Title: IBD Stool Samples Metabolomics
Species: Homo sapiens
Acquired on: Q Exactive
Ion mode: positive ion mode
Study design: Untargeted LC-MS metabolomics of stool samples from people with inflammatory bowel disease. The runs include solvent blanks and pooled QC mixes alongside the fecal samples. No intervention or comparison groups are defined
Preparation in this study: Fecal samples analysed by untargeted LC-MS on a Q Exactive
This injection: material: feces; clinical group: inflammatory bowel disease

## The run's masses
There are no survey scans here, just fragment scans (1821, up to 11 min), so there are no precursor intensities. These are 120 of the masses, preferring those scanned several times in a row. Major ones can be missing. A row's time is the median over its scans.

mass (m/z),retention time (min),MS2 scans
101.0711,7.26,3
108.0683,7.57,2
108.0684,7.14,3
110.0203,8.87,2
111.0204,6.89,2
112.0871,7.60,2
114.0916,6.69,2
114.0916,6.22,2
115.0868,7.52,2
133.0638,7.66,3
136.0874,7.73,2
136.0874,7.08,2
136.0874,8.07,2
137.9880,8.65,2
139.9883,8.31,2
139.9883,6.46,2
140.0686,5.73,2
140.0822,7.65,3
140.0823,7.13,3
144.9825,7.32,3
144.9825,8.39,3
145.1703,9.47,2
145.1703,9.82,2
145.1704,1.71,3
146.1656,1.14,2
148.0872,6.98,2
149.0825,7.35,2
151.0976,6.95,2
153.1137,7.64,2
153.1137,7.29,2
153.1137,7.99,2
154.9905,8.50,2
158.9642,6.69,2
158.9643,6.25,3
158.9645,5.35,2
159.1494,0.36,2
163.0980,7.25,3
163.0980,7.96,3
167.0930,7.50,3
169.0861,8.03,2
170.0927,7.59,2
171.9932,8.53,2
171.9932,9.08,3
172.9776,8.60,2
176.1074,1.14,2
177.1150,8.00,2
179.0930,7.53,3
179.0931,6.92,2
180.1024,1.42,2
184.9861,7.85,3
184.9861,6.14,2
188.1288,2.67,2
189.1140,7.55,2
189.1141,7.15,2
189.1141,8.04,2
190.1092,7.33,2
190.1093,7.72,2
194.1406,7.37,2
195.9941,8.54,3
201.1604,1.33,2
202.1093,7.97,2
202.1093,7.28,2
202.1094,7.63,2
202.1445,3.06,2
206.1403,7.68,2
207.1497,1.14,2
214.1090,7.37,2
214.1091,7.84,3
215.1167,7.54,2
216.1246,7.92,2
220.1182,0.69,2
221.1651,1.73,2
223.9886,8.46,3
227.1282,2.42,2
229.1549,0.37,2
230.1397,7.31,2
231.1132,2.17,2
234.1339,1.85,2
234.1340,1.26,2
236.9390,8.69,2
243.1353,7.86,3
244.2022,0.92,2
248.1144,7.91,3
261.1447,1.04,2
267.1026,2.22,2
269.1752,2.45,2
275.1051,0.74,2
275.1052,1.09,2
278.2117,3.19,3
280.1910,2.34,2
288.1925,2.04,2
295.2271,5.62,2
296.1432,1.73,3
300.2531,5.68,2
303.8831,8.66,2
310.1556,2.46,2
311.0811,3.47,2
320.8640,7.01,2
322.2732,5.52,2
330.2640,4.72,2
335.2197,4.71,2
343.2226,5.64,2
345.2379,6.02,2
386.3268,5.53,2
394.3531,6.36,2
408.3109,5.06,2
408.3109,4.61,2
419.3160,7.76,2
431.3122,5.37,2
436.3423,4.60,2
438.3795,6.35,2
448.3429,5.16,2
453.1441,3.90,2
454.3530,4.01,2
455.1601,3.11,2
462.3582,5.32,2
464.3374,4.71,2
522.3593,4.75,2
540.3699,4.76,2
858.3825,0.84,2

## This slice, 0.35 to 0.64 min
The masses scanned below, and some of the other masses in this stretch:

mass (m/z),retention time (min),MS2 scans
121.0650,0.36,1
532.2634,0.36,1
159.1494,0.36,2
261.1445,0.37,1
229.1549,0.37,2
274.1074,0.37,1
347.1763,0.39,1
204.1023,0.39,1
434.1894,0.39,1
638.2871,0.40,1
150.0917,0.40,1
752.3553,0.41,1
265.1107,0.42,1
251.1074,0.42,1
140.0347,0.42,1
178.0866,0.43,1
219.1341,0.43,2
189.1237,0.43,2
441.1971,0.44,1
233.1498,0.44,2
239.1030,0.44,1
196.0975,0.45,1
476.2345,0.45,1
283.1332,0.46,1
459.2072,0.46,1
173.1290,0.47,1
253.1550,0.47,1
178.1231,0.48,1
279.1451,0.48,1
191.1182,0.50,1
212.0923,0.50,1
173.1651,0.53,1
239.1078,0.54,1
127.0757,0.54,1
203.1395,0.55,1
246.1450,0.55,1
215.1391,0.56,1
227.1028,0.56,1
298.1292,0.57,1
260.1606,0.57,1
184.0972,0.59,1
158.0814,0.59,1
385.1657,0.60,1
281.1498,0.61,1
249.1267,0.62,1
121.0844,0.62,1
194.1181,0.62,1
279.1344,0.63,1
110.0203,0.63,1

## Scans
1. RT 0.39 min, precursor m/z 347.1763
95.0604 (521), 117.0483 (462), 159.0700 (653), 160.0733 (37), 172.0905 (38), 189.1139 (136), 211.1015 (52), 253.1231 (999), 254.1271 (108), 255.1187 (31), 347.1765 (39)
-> Ion C15H23N8S+, likely [M+H]+ of C15H22N8S; structure open.
Possible structures for C15H22N8S [M+H]+ (probability): CN=C(NC#N)NCCSCc1c(C)ncn1Cc1nc[nH]c1C (0.29) | Cc1[nH]cnc1CSCCNC(=NCCCc1cnc[nH]1)NC#N (0.13) | Cc1[nH]cnc1CCNC(=NCCSCc1nc[nH]c1C)NC#N (0.06) | Cc1[nH]cnc1CSCCCN(CCc1cnc[nH]1)C(N)=NC#N (0.04) | Cc1[nH]cnc1CSCCCN=C(NC#N)NCCc1cnc[nH]1 (0.03) | not listed (0.45)
Fragment ions: 95.0604 C5H7N2+ | 117.0483 C4H9N2S+ | 159.0700 C5H11N4S+ | 189.1139 C10H13N4+ | 211.1015 C9H15N4S+ | 253.1231 C10H17N6S+ | 347.1765 precursor

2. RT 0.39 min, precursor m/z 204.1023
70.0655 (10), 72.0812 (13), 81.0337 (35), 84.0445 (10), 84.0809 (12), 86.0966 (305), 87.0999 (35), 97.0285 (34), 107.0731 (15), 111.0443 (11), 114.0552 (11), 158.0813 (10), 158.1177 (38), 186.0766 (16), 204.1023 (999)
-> Ion formula probably C12H14NO2+.

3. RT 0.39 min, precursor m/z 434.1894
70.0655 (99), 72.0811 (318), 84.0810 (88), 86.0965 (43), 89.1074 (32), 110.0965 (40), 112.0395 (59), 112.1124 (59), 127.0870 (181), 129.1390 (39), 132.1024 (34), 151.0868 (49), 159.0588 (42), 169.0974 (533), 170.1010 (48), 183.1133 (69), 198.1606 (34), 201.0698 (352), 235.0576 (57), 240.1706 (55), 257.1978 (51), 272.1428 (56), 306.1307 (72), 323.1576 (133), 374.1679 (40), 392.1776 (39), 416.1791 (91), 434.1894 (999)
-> Ion C17H32N5O4S2+, likely [M+H]+ of C17H31N5O4S2; structure open.
Fragment ions: 70.0655 C4H8N+ | 72.0811 C4H10N+ | 84.0810 C5H10N+ | 86.0965 C5H12N+ | 89.1074 C4H13N2+ | 110.0965 C7H12N+ | 112.0395 C5H6NO2+ | 112.1124 C7H14N+ | 127.0870 C6H11N2O+ | 129.1390 C7H17N2+ | 132.1024 C6H14NO2+ | 151.0868 C8H11N2O+ | 159.0588 C6H11N2OS+ | 169.0974 C8H13N2O2+ | 183.1133 C9H15N2O2+ | 198.1606 C10H20N3O+ | 240.1706 C12H22N3O2+ | 257.1978 C12H25N4O2+ | 272.1428 C12H22N3O2S+ | 306.1307 C12H24N3O2S2+ | 323.1576 C12H27N4O2S2+ | 374.1679 C15H28N5O2S2+ | 416.1791 C17H30N5O3S2+ | 434.1894 precursor

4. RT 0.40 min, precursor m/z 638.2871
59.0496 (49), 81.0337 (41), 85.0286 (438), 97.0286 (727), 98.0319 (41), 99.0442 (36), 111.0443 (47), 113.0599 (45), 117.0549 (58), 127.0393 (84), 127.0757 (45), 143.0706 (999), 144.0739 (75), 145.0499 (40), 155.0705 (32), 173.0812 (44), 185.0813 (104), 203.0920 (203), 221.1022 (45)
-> Ion C24H48NO18+, likely [M+NH4]+ of C24H44O18; structure open. Likely class: Organooxygen compounds.
Fragment ions: 59.0496 C3H7O+ | 81.0337 C5H5O+ | 85.0286 C4H5O2+ | 97.0286 C5H5O2+ | 111.0443 C6H7O2+ | 113.0599 C6H9O2+ | 117.0549 C5H9O3+ | 127.0393 C6H7O3+ | 127.0757 C7H11O2+ | 143.0706 C7H11O3+ | 145.0499 C6H9O4+ | 173.0812 C8H13O4+ | 185.0813 C9H13O4+ | 203.0920 C9H15O5+ | 221.1022 C9H17O6+

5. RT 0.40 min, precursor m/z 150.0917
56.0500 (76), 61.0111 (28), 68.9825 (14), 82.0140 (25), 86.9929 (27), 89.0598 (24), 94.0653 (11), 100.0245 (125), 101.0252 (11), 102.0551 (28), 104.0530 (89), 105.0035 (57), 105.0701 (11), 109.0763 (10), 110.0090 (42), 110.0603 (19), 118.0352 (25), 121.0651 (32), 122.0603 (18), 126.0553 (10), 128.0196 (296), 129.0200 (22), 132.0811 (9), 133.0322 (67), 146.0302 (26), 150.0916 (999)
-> Ion formula probably C9H12NO+. Another ion of the same compound would help confirm this.

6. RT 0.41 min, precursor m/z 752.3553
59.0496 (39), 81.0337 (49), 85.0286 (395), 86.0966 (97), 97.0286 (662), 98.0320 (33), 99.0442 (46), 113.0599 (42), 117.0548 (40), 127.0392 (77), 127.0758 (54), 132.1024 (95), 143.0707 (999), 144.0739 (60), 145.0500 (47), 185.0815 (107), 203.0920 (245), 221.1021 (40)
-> Tentative formulas, best first: C30H58NO20+ 0.59. If C30H58NO20+: assigned ions: 203.0920 C9H15O5+, 185.0815 C9H13O4+, 145.0500 C6H9O4+, 143.0707 C7H11O3+, 127.0758 C7H11O2+, 127.0392 C6H7O3+, 117.0548 C5H9O3+, 113.0599 C6H9O2+, 99.0442 C5H7O2+, 97.0286 C5H5O2+, 85.0286 C4H5O2+, 81.0337 C5H5O+. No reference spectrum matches.

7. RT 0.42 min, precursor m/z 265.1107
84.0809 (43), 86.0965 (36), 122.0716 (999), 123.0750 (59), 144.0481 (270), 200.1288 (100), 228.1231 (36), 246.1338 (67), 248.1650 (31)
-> The ion is C12H17N4OS+.
Fragment ions: 84.0809 C5H10N+ | 122.0716 C6H8N3+ | 144.0481 C6H10NOS+

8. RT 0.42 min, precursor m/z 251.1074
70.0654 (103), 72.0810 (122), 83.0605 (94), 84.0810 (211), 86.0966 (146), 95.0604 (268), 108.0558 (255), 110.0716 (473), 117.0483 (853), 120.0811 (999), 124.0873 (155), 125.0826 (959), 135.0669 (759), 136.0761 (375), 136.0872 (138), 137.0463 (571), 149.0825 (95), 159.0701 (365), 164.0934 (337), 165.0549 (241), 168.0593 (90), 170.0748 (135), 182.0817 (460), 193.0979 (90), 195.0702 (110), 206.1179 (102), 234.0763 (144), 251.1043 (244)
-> Ion formula probably C10H15N6S+.
Fragment ions: 70.0654 C4H8N+ | 72.0810 C4H10N+ | 83.0605 C4H7N2+ | 84.0810 C5H10N+ | 86.0966 C5H12N+ | 95.0604 C5H7N2+ | 108.0558 C5H6N3+ | 110.0716 C5H8N3+ | 117.0483 C4H9N2S+ | 124.0873 C6H10N3+ | 125.0826 C5H9N4+ | 135.0669 C6H7N4+ | 136.0872 C7H10N3+ | 149.0825 C7H9N4+ | 159.0701 C5H11N4S+ | 164.0934 C7H10N5+ | 168.0593 C7H10N3S+ | 170.0748 C7H12N3S+ | 195.0702 C8H11N4S+

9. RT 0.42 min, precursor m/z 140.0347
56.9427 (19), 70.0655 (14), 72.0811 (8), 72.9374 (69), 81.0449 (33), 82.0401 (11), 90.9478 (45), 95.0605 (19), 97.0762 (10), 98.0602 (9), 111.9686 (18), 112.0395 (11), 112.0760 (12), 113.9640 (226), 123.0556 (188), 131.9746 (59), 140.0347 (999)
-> Ion formula probably C6H6NO3+.

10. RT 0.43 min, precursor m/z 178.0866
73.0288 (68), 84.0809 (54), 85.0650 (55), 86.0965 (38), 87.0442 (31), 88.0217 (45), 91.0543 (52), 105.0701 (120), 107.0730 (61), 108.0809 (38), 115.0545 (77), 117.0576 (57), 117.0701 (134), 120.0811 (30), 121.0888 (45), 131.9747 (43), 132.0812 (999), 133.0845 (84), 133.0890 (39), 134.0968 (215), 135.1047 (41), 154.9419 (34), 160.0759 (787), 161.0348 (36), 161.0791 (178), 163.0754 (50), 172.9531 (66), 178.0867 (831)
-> The ion is C10H12NO2+.
Fragment ions: 73.0288 C3H5O2+ | 85.0650 C5H9O+ | 91.0543 C7H7+ | 105.0701 C8H9+ | 115.0545 C9H7+ | 117.0701 C9H9+ | 132.0812 C9H10N+ | 134.0968 C9H12N+ | 160.0759 C10H10NO+ | 178.0867 precursor

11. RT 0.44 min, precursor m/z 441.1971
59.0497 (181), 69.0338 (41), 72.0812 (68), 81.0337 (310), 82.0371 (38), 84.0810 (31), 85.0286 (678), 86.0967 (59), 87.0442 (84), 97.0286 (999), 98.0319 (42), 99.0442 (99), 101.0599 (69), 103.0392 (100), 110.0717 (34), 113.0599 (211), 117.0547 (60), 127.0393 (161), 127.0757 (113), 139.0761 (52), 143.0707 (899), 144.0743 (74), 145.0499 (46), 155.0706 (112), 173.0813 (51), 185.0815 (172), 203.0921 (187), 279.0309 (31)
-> The ion is C18H33O12+.
Fragment ions: 59.0497 C3H7O+ | 69.0338 C4H5O+ | 81.0337 C5H5O+ | 85.0286 C4H5O2+ | 87.0442 C4H7O2+ | 97.0286 C5H5O2+ | 99.0442 C5H7O2+ | 101.0599 C5H9O2+ | 103.0392 C4H7O3+ | 113.0599 C6H9O2+ | 117.0547 C5H9O3+ | 127.0393 C6H7O3+ | 127.0757 C7H11O2+ | 139.0761 C8H11O2+ | 143.0707 C7H11O3+ | 145.0499 C6H9O4+ | 155.0706 C8H11O3+ | 173.0813 C8H13O4+ | 185.0815 C9H13O4+ | 203.0921 C9H15O5+

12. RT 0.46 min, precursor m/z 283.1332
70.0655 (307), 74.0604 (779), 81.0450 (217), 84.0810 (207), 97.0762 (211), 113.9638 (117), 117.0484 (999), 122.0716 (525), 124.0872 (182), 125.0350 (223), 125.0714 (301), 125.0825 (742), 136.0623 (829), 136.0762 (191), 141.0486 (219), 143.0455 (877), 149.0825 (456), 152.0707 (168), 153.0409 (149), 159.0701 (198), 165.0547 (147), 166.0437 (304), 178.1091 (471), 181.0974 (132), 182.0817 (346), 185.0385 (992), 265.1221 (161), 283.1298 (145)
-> Precursor loses H2O to 265.1221. Small ions: 149.0825 C7H9N4+, 136.0762 C8H10NO+, 136.0623 C5H6N5+, 125.0825 C5H9N4+, 125.0714 C6H9N2O+, 124.0872 C6H10N3+, 122.0716 C6H8N3+, 97.0762 C5H9N2+, 84.0810 C5H10N+, 81.0450 C4H5N2+, 74.0604 C3H8NO+, 70.0655 C4H8N+. Possible markers: 136.0762 (tyrosine immonium), 136.0623 (protonated adenine), 84.0810 (lysine or pipecolate immonium). Formula: undetermined. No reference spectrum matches.

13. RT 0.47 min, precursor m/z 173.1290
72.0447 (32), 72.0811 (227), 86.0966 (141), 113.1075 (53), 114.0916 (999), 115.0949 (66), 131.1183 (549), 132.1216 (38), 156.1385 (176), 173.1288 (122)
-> The ion is C8H17N2O2+. May be an in-source fragment.
Fragment ions: 72.0811 C4H10N+ | 86.0966 C5H12N+ | 113.1075 C6H13N2+ | 114.0916 C6H12NO+ | 131.1183 C6H15N2O+ | 173.1288 precursor

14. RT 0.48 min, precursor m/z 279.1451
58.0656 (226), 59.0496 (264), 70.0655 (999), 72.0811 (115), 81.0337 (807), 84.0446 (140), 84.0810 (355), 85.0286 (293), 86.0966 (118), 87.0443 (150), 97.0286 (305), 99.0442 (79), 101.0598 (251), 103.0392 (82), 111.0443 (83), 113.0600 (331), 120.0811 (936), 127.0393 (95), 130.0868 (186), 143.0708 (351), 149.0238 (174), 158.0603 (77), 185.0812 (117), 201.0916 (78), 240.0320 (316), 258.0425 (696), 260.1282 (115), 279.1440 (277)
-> Small ions: 143.0708 C7H11O3+, 130.0868 C6H12NO2+, 120.0811 C8H10N+, 113.0600 C6H9O2+, 103.0392 C4H7O3+, 101.0598 C5H9O2+, 99.0442 C5H7O2+, 87.0443 C4H7O2+, 86.0966 C5H12N+, 85.0286 C4H5O2+, 84.0810 C5H10N+, 84.0446 C4H6NO+, 81.0337 C5H5O+, 72.0811 C4H10N+, 70.0655 C4H8N+, 59.0496 C3H7O+, 58.0656 C3H8N+. Possible markers: 120.0811 (phenylalanine immonium), 84.0810 (lysine or pipecolate immonium), 70.0655 (proline immonium). Tentative formulas, best first: C13H19N4O3+ 0.22. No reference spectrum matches.

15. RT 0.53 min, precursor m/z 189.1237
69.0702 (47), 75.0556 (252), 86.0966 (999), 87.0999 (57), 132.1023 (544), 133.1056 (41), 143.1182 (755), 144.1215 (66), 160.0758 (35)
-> Ion C8H17N2O3+, likely [M+H]+ of C8H16N2O3; structure open. Likely class: Carboxylic acids and derivatives.
Possible structures for C8H16N2O3 [M+H]+ (probability): Gly-Ile, CCC(C)C(NC(=O)CN)C(=O)O (0.15) | Gly-Leu, CC(C)CC(NC(=O)CN)C(=O)O (0.12) | not listed (0.73)
Fragment ions: 69.0702 C5H9+ | 75.0556 C2H7N2O+ | 86.0966 C5H12N+ | 132.1023 C6H14NO2+ | 143.1182 C7H15N2O+

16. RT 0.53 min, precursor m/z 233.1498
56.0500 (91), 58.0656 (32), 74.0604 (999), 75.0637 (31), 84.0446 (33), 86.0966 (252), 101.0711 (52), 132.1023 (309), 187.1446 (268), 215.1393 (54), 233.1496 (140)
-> Ion C10H21N2O4+, likely [M+H]+ of C10H20N2O4; structure open.
Fragment ions: 56.0500 C3H6N+ | 74.0604 C3H8NO+ | 86.0966 C5H12N+ | 101.0711 C4H9N2O+ | 132.1023 C6H14NO2+ | 187.1446 C9H19N2O2+ | 215.1393 C10H19N2O3+ | 233.1496 precursor

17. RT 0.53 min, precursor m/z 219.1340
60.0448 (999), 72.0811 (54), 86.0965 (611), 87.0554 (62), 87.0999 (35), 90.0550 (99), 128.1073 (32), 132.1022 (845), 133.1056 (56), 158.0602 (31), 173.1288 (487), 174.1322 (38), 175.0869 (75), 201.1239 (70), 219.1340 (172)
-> Level 2: Serylleucine | C9H18N2O4 | [M+H]+ | CC(C)CC(NC(=O)C(N)CO)C(=O)O The isomer Ser-Ile (CCC(C)C(NC(=O)C(N)CO)C(=O)O) fits about as well.
Fragment ions: 60.0448 C2H6NO+ | 72.0811 C4H10N+ | 86.0965 C5H12N+ | 87.0554 C3H7N2O+ | 90.0550 C3H8NO2+ | 128.1073 C7H14NO+ | 132.1022 C6H14NO2+ | 173.1288 C8H17N2O2+ | 201.1239 C9H17N2O3+ | 219.1340 precursor

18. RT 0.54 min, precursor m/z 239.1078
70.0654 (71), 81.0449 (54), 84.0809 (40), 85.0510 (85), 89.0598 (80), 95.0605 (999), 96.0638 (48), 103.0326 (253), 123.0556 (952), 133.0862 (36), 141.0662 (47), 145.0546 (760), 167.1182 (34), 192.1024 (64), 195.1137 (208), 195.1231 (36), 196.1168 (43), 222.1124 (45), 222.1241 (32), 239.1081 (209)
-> [M+H]+ of C9H14N6S, probably Cc1[nH]cnc1CSCCN=C(N)NC#N.
Possible structures for C9H14N6S [M+H]+ (probability): Cc1[nH]cnc1CSCCN=C(N)NC#N (0.70) | not listed (0.30)
Fragment ions: 70.0654 C4H8N+ | 81.0449 C4H5N2+ (*c1nc[nH]c1C) | 84.0809 C5H10N+ | 95.0605 C5H7N2+ (*Cc1nc[nH]c1C) | 103.0326 C3H7N2S+ | 145.0546 C4H9N4S+ (*SCCN=C(N)NC#N) | 239.1081 precursor

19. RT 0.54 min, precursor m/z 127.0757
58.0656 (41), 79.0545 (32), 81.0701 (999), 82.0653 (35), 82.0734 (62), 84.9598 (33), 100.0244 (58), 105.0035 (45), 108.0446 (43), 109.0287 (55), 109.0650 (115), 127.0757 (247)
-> Ion C7H11O2+, likely [M+H]+ of C7H10O2; structure open.
Fragment ions: 81.0701 C6H9+ | 109.0650 C7H9O+ | 127.0757 precursor

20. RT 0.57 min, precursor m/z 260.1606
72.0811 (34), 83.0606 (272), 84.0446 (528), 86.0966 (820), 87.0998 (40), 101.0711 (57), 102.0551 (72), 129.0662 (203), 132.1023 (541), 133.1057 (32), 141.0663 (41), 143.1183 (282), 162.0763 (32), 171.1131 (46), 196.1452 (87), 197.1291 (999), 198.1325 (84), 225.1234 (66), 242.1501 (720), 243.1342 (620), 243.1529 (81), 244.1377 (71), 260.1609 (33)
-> Level 3: related to the [M+H]+ ion of gamma-Glutamylleucine, CC(C)CC(NC(=O)CCC(N)C(=O)O)C(=O)O, with +HN -O (-0.9840 Da). (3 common, 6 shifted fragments) Ion C11H22N3O4+, neutral C11H21N3O4. The scaffold is a hypothesis.
Fragment ions: 83.0606 C4H7N2+ | 84.0446 C4H6NO+ | 86.0966 C5H12N+ | 101.0711 C4H9N2O+ | 102.0551 C4H8NO2+ | 129.0662 C5H9N2O2+ | 132.1023 C6H14NO2+ | 141.0663 C6H9N2O2+ | 197.1291 C10H17N2O2+ | 242.1501 C11H20N3O3+ | 243.1342 C11H19N2O4+ | 260.1609 precursor

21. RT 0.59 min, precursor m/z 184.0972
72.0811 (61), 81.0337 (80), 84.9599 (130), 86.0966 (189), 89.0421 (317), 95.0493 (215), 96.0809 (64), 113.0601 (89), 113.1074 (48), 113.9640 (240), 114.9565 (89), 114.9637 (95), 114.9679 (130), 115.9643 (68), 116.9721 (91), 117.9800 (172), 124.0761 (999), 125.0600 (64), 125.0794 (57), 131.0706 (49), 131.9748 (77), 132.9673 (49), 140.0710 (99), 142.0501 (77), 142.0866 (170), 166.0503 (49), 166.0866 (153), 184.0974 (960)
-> The ion is C9H14NO3+. May be an in-source fragment.
Fragment ions: 72.0811 C4H10N+ | 81.0337 C5H5O+ | 86.0966 C5H12N+ | 95.0493 C6H7O+ | 96.0809 C6H10N+ | 113.0601 C6H9O2+ | 124.0761 C7H10NO+ | 125.0600 C7H9O2+ | 131.0706 C6H11O3+ | 140.0710 C7H10NO2+ | 142.0501 C6H8NO3+ | 142.0866 C7H12NO2+ | 166.0866 C9H12NO2+ | 184.0974 precursor

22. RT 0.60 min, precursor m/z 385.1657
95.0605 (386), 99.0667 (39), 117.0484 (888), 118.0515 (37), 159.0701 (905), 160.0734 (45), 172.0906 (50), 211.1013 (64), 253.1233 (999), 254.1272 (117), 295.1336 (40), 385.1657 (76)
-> Ion C15H25N6O4S+, likely [M+H]+ of C15H24N6O4S; structure open.
Possible structures for C15H24N6O4S [M+H]+ (probability): CN=C(NC#N)NCCSCc1ncn(C2OC(CO)C(O)C2O)c1C (in silico) (0.23) | not listed (0.77)
Fragment ions: 95.0605 C5H7N2+ | 117.0484 C4H9N2S+ | 159.0701 C5H11N4S+ | 172.0906 C7H14N3S+ | 211.1013 C9H15N4S+ | 253.1233 C10H17N6S+ | 295.1336 C12H19N6OS+ | 385.1657 precursor

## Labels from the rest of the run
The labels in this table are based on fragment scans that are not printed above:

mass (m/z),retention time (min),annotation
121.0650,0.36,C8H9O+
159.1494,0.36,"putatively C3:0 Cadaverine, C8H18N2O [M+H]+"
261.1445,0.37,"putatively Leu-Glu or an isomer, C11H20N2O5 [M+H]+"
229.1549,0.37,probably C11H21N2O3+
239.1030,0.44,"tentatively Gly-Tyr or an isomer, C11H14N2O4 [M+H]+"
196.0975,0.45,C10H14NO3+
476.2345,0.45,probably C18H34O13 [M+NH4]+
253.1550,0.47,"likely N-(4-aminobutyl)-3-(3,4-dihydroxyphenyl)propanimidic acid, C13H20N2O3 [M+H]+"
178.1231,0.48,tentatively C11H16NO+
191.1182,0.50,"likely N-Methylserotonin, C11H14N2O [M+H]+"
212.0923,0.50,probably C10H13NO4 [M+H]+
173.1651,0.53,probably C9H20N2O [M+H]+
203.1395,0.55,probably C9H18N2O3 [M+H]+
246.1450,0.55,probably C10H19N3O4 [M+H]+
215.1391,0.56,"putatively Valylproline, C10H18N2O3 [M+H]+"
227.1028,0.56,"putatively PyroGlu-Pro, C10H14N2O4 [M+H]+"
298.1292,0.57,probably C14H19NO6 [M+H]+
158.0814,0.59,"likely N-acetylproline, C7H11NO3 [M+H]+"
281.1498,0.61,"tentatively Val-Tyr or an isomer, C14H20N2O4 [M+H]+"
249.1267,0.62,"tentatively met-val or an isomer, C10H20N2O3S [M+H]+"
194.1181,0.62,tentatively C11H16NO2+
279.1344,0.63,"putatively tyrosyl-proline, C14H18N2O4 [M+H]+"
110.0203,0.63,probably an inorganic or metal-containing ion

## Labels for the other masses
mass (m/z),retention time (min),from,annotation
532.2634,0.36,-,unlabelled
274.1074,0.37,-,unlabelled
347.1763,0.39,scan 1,probably C15H22N8S [M+H]+
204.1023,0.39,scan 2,tentatively C12H14NO2+
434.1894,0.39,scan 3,probably C17H31N5O4S2 [M+H]+
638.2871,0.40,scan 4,probably C24H44O18 [M+NH4]+
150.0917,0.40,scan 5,tentatively C9H12NO+
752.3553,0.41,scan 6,unlabelled
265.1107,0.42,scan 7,C12H17N4OS+
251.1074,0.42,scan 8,tentatively C10H15N6S+
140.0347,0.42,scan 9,tentatively C6H6NO3+
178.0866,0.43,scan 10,C10H12NO2+
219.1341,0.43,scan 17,"putatively Serylleucine or an isomer, C9H18N2O4 [M+H]+"
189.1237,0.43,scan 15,probably C8H16N2O3 [M+H]+
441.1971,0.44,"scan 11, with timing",probably [M+H-H2O]+ of the molecule that gives 476.2345 (C18H34O13)
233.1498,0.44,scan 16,probably C10H20N2O4 [M+H]+
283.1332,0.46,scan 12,unlabelled
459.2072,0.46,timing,probably [M+H]+ of the molecule that gives 476.2345 (C18H34O13)
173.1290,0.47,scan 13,C8H17N2O2+
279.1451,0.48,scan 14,unlabelled
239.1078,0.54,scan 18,"likely Cc1[nH]cnc1CSCCN=C(N)NC#N, C9H14N6S [M+H]+"
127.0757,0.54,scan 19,probably C7H10O2 [M+H]+
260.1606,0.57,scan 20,probably C11H21N3O4 [M+H]+
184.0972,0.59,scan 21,probably C9H14NO3+
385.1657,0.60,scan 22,probably C15H24N6O4S [M+H]+
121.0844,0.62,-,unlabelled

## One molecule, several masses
- At 0.45 min, 3 masses probably come from one molecule, C18H34O13: 476.2345 [M+NH4]+, 459.2072 [M+H]+ and 441.1971 [M+H-H2O]+.